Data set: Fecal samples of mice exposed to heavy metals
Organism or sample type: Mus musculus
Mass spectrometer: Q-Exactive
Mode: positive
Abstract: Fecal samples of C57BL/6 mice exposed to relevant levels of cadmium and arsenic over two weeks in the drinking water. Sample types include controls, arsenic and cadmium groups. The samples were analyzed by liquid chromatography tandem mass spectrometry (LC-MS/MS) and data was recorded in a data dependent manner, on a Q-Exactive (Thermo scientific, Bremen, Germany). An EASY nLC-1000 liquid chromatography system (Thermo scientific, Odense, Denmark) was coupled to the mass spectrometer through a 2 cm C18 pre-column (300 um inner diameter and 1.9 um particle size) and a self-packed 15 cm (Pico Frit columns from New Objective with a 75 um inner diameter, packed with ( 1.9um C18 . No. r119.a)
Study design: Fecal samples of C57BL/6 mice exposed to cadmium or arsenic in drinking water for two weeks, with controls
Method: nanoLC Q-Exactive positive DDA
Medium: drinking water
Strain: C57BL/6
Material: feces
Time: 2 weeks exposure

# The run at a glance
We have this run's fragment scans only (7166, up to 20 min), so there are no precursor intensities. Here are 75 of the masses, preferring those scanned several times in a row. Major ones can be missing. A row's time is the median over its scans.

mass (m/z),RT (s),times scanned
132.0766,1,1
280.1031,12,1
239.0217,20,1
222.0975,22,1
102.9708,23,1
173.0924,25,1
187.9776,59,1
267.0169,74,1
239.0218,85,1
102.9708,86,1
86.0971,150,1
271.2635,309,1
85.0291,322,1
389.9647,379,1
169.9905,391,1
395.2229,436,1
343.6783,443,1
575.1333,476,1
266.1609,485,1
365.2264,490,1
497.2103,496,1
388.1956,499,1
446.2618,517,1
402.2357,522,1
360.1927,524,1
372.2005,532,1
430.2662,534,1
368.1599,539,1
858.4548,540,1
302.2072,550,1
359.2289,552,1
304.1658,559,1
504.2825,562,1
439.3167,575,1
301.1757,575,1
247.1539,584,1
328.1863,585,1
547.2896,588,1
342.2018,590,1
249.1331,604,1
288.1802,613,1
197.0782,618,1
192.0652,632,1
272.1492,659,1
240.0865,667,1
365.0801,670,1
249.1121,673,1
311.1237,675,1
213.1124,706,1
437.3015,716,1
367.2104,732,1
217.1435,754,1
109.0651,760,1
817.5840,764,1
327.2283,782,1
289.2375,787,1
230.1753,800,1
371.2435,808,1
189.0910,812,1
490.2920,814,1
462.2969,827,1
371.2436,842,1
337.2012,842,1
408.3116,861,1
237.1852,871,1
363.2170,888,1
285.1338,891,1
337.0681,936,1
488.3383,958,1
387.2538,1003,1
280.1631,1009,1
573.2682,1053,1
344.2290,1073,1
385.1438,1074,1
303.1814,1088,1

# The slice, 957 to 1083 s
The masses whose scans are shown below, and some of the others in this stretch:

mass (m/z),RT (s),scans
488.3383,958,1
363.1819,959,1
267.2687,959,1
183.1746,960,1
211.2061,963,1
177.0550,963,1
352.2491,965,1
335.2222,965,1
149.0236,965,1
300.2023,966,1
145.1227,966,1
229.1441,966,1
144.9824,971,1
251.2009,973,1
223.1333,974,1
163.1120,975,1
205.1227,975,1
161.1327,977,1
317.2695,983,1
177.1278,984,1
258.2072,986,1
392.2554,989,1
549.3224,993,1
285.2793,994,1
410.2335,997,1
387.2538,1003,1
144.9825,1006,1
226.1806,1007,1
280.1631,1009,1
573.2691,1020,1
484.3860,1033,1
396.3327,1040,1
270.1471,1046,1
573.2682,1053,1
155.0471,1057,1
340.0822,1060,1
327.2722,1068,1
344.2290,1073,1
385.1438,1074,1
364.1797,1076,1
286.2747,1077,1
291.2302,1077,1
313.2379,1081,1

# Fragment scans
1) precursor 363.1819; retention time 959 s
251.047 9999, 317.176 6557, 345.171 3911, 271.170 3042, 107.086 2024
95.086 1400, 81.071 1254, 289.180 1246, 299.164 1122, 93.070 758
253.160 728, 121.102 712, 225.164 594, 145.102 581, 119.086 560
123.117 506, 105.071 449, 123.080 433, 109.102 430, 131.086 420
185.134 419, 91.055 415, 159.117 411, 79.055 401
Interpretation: C20H27O6+; most likely C20H26O6 as [M+H]+. No structure assigned.
Peak assignments:
- 79.055 C6H7+
- 81.071 C6H9+
- 91.055 C7H7+
- 93.070 C7H9+
- 95.086 C7H11+
- 105.071 C8H9+
- 107.086 C8H11+
- 109.102 C8H13+
- 119.086 C9H11+
- 121.102 C9H13+
- 123.080 C8H11O+
- 123.117 C9H15+
- 131.086 C10H11+
- 145.102 C11H13+
- 159.117 C12H15+
- 185.134 C14H17+
- 225.164 C17H21+
- 253.160 C18H21O+
- 271.170 C18H23O2+
- 289.180 C18H25O3+
- 299.164 C19H23O3+
- 317.176 C19H25O4+
- 345.171 C20H25O5+
Ranked candidates for C20H26O6 [M+H]+:
- gibberellin A25, C=C1CC23CC1CCC2C1(C(=O)O)CCCC(C)(C(=O)O)C1C3C(=O)O 18%
- none of these 82%

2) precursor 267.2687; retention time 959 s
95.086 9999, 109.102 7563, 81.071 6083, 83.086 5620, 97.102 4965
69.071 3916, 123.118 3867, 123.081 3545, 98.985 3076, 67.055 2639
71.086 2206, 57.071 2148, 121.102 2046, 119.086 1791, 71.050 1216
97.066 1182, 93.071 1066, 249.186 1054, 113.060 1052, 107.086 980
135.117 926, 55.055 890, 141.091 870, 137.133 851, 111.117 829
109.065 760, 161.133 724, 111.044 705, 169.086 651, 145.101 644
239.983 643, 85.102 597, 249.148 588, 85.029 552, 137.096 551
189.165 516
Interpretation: A weak lead: FOH 18:2, C18H34O, [M+H]+.
Peak assignments:
- 55.055 C4H7+
- 57.071 C4H9+
- 67.055 C5H7+
- 69.071 C5H9+
- 71.050 C4H7O+
- 71.086 C5H11+
- 81.071 C6H9+
- 83.086 C6H11+
- 85.102 C6H13+
- 93.071 C7H9+
- 95.086 C7H11+
- 97.066 C6H9O+
- 97.102 C7H13+
- 107.086 C8H11+
- 109.102 C8H13+
- 111.117 C8H15+
- 121.102 C9H13+
- 123.118 C9H15+
- 135.117 C10H15+
- 137.133 C10H17+

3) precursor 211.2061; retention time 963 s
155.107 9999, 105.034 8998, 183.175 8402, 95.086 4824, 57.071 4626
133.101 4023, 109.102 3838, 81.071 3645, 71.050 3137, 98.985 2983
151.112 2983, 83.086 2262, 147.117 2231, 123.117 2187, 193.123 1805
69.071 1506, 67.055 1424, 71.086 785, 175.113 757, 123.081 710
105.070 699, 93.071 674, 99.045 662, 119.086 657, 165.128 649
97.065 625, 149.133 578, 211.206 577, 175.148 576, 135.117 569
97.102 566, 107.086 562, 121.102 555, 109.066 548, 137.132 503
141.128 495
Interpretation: C14H27O+; most likely C14H26O as [M+H]+. No structure assigned.
Peak assignments:
- 57.071 C4H9+
- 67.055 C5H7+
- 69.071 C5H9+
- 71.050 C4H7O+
- 71.086 C5H11+
- 81.071 C6H9+
- 83.086 C6H11+
- 93.071 C7H9+
- 95.086 C7H11+
- 97.065 C6H9O+
- 97.102 C7H13+
- 107.086 C8H11+
- 109.102 C8H13+
- 123.117 C9H15+
- 137.132 C10H17+
- 141.128 C9H17O+
- 149.133 C11H17+
- 183.175 C12H23O+
- 211.206 precursor

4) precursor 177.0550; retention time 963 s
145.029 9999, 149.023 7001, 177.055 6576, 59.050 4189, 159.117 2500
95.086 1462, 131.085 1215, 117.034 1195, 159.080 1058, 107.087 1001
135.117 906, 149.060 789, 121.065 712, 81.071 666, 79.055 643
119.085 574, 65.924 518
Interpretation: C10H9O3+; most likely C10H8O3 as [M+H]+. No structure assigned.
Peak assignments:
- 79.055 C6H7+
- 117.034 C8H5O+
- 121.065 C8H9O+
- 145.029 C9H5O2+
- 149.023 C8H5O3+
- 149.060 C9H9O2+
- 177.055 precursor

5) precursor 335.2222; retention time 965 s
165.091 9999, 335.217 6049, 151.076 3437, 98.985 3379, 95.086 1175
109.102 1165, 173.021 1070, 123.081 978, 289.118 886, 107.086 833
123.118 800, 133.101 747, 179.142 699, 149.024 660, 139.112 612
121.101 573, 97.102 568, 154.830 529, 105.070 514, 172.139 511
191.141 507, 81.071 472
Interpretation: Low-mass fragments fit 133.101 C10H13+, 123.118 C9H15+, 121.101 C9H13+, 109.102 C8H13+, 107.086 C8H11+, 105.070 C8H9+, 97.102 C7H13+, 95.086 C7H11+. No formula scored well. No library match.

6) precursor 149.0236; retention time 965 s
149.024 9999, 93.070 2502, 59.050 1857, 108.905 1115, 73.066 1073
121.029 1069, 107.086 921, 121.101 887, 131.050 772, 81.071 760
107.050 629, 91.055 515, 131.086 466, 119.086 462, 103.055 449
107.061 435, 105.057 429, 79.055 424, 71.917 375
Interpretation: Ion formula C8H5O3+; adduct and structure open. This scan alone may not settle the call.

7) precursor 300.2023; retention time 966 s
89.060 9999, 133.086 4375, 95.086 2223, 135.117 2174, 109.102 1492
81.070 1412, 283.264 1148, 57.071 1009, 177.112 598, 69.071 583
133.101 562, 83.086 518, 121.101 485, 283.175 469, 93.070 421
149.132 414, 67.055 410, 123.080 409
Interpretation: Likely Hexaethylene glycol, OCCOCCOCCOCCOCCOCCO (C12H26O7, [M+NH4]+). Class: Organooxygen compounds.
Peak assignments:
- 57.071 C4H9+
- 67.055 C5H7+
- 69.071 C5H9+
- 81.070 C6H9+
- 83.086 C6H11+
- 89.060 C4H9O2+ from *CCOCCO
- 93.070 C7H9+
- 95.086 C7H11+
- 109.102 C8H13+
- 121.101 C9H13+
- 123.080 C8H11O+
- 133.086 C6H13O3+ from *CCOCCOCCO
- 133.101 C10H13+
- 135.117 C10H15+
- 149.132 C11H17+
- 283.175 C12H27O7+
Ranked candidates for C12H26O7 [M+NH4]+:
- Hexaethylene glycol, OCCOCCOCCOCCOCCOCCO 88%
- none of these 12%

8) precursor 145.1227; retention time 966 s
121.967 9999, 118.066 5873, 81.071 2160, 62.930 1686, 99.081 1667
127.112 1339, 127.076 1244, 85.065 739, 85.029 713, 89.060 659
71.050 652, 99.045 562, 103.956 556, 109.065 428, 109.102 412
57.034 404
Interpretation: C8H17O2+; most likely C8H16O2 as [M+H]+. No structure assigned. Much of the strong signal is not assigned to this ion.

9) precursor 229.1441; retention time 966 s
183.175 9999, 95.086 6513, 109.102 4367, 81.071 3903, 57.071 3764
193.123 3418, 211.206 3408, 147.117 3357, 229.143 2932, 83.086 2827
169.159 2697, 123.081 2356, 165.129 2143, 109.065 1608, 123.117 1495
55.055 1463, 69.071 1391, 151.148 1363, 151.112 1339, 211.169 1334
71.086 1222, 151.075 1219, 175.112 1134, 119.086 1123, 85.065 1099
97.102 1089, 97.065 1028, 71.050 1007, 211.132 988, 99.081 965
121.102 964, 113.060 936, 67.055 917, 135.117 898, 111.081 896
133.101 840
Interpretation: C12H21O4+; most likely C12H20O4 as [M+H]+. No structure assigned.
Peak assignments:
- 55.055 C4H7+
- 57.071 C4H9+
- 67.055 C5H7+
- 69.071 C5H9+
- 71.050 C4H7O+
- 71.086 C5H11+
- 81.071 C6H9+
- 83.086 C6H11+
- 85.065 C5H9O+
- 95.086 C7H11+
- 97.065 C6H9O+
- 97.102 C7H13+
- 99.081 C6H11O+
- 109.065 C7H9O+
- 109.102 C8H13+
- 111.081 C7H11O+
- 113.060 C6H9O2+
- 119.086 C9H11+
- 121.102 C9H13+
- 123.081 C8H11O+
- 123.117 C9H15+
- 133.101 C10H13+
- 135.117 C10H15+
- 147.117 C11H15+
- 151.075 C9H11O2+
- 151.112 C10H15O+
- 151.148 C11H19+
- 165.129 C11H17O+
- 175.112 C12H15O+
- 193.123 C12H17O2+
- 229.143 precursor

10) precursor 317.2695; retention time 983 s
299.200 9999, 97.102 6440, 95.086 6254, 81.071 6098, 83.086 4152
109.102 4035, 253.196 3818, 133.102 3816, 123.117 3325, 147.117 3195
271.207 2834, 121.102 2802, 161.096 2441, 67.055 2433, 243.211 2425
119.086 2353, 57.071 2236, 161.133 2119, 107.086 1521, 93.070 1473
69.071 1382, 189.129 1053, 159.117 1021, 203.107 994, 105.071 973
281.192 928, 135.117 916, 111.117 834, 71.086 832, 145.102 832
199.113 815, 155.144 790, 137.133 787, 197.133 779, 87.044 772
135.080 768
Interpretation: C18H37O4+; most likely C18H36O4 as [M+H]+. No structure assigned.
Peak assignments:
- 57.071 C4H9+
- 67.055 C5H7+
- 69.071 C5H9+
- 71.086 C5H11+
- 81.071 C6H9+
- 83.086 C6H11+
- 87.044 C4H7O2+
- 93.070 C7H9+
- 95.086 C7H11+
- 97.102 C7H13+
- 105.071 C8H9+
- 107.086 C8H11+
- 109.102 C8H13+
- 111.117 C8H15+
- 119.086 C9H11+
- 121.102 C9H13+
- 123.117 C9H15+
- 133.102 C10H13+
- 135.080 C9H11O+
- 135.117 C10H15+
- 137.133 C10H17+
- 145.102 C11H13+
- 147.117 C11H15+
- 155.144 C10H19O+
- 159.117 C12H15+
- 161.133 C12H17+

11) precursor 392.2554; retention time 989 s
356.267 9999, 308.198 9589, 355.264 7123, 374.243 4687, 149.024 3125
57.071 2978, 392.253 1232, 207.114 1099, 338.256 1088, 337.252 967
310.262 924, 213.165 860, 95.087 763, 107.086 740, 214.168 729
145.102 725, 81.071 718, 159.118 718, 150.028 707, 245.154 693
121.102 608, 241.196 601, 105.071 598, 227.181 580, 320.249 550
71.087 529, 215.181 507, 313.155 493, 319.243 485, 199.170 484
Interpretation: Low-mass fragments fit 159.118 C12H15+, 145.102 C11H13+, 121.102 C9H13+, 107.086 C8H11+, 105.071 C8H9+, 95.087 C7H11+, 81.071 C6H9+, 71.087 C5H11+, 57.071 C4H9+. No formula scored well. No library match.

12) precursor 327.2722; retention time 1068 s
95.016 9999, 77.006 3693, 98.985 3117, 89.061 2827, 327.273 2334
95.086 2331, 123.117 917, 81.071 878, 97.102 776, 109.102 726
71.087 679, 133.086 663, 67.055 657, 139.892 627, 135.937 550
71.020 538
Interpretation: Low-mass fragments fit 123.117 C9H15+, 109.102 C8H13+, 97.102 C7H13+, 95.086 C7H11+, 89.061 C4H9O2+, 81.071 C6H9+, 71.087 C5H11+, 67.055 C5H7+. No formula scored well. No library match.

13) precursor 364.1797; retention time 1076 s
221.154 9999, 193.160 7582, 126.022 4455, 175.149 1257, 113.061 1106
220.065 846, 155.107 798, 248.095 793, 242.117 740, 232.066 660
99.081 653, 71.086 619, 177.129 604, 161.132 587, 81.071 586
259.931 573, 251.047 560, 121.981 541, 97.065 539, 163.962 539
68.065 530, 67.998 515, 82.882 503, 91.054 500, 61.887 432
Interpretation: C16H30NO6S+; most likely C16H29NO6S as [M+H]+. No structure assigned. Class: Fatty Acyls.
Peak assignments:
- 71.086 C5H11+
- 81.071 C6H9+
- 91.054 C7H7+
- 97.065 C6H9O+
- 99.081 C6H11O+
- 113.061 C6H9O2+
- 126.022 C2H8NO3S+
- 155.107 C9H15O2+
- 175.149 C13H19+
- 177.129 C12H17O+
- 193.160 C13H21O+
- 220.065 C8H14NO4S+
- 221.154 C14H21O2+
- 232.066 C9H14NO4S+
- 242.117 C15H16NO2+
- 248.095 C10H18NO4S+
Ranked candidates for C16H29NO6S [M+H]+:
- CCCCCC(=O)CCC(=O)CCCCC(=O)NCCS(=O)(=O)O (in silico) 15%
- CCCCCC(=O)CCCC(=O)CCCC(=O)NCCS(=O)(=O)O (in silico) 3%
- none of these 82%

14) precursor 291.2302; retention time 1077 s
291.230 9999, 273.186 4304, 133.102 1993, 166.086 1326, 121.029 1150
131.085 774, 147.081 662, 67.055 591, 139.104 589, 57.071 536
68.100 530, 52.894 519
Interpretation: Tentative composition C17H32NaO2+. This ion alone may not settle the call.

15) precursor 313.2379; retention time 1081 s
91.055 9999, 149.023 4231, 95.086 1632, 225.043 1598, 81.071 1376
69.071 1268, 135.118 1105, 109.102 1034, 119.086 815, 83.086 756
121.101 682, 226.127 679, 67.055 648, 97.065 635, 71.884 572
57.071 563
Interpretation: C18H33O4+; most likely C18H32O4 as [M+H]+. No structure assigned.
Peak assignments:
- 57.071 C4H9+
- 67.055 C5H7+
- 69.071 C5H9+
- 81.071 C6H9+
- 83.086 C6H11+
- 91.055 C7H7+
- 95.086 C7H11+
- 97.065 C6H9O+
- 109.102 C8H13+
- 119.086 C9H11+
- 121.101 C9H13+
- 135.118 C10H15+

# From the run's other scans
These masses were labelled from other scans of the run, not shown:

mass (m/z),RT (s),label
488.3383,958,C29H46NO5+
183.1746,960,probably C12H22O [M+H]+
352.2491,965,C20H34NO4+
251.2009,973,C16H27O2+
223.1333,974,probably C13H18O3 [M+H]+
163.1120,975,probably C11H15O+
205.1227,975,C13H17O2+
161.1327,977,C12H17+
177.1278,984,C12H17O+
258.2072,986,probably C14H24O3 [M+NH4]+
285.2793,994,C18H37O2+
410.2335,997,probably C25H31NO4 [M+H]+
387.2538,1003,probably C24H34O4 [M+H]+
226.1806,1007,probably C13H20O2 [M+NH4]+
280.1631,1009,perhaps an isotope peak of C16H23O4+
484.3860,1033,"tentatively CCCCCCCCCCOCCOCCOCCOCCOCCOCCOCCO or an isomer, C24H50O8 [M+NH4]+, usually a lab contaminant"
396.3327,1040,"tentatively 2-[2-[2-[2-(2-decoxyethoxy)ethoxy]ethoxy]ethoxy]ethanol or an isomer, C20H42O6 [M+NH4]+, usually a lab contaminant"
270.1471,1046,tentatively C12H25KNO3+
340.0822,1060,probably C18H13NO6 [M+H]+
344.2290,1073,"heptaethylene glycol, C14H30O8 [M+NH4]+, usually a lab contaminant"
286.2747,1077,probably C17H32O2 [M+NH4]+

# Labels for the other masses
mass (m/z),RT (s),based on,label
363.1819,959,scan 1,probably C20H26O6 [M+H]+
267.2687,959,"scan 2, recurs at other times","tentatively FOH 18:2, C18H34O [M+H]+ (perhaps background, or a peak's tail)"
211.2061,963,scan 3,probably C14H26O [M+H]+
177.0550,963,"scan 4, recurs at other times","probably C10H8O3 [M+H]+ (perhaps background, or a peak's tail)"
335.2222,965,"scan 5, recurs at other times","unknown (perhaps background, or a peak's tail)"
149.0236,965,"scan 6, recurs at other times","probably C8H5O3+ (perhaps background, or a peak's tail)"
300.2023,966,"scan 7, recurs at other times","likely Hexaethylene glycol, C12H26O7 [M+NH4]+, usually a lab contaminant (perhaps background, or a peak's tail)"
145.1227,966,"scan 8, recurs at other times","probably C8H16O2 [M+H]+ (the spectrum may be mixed) (perhaps background, or a peak's tail)"
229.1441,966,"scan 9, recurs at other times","probably C12H20O4 [M+H]+ (perhaps background, or a peak's tail)"
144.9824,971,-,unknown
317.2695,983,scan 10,probably C18H36O4 [M+H]+
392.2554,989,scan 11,unknown
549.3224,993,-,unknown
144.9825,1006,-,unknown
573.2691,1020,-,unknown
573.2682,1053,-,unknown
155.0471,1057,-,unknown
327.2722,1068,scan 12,unknown
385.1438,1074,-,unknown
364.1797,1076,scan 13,probably C16H29NO6S [M+H]+
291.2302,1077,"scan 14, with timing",probably [M+Na]+ of the molecule that gives 286.2747 (C17H32O2)
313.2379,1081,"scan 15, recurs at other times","probably C18H32O4 [M+H]+ (perhaps background, or a peak's tail)"

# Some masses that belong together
- At 1077 s, 2 masses probably come from one molecule, C17H32O2: 286.2747 [M+NH4]+ and 291.2302 [M+Na]+.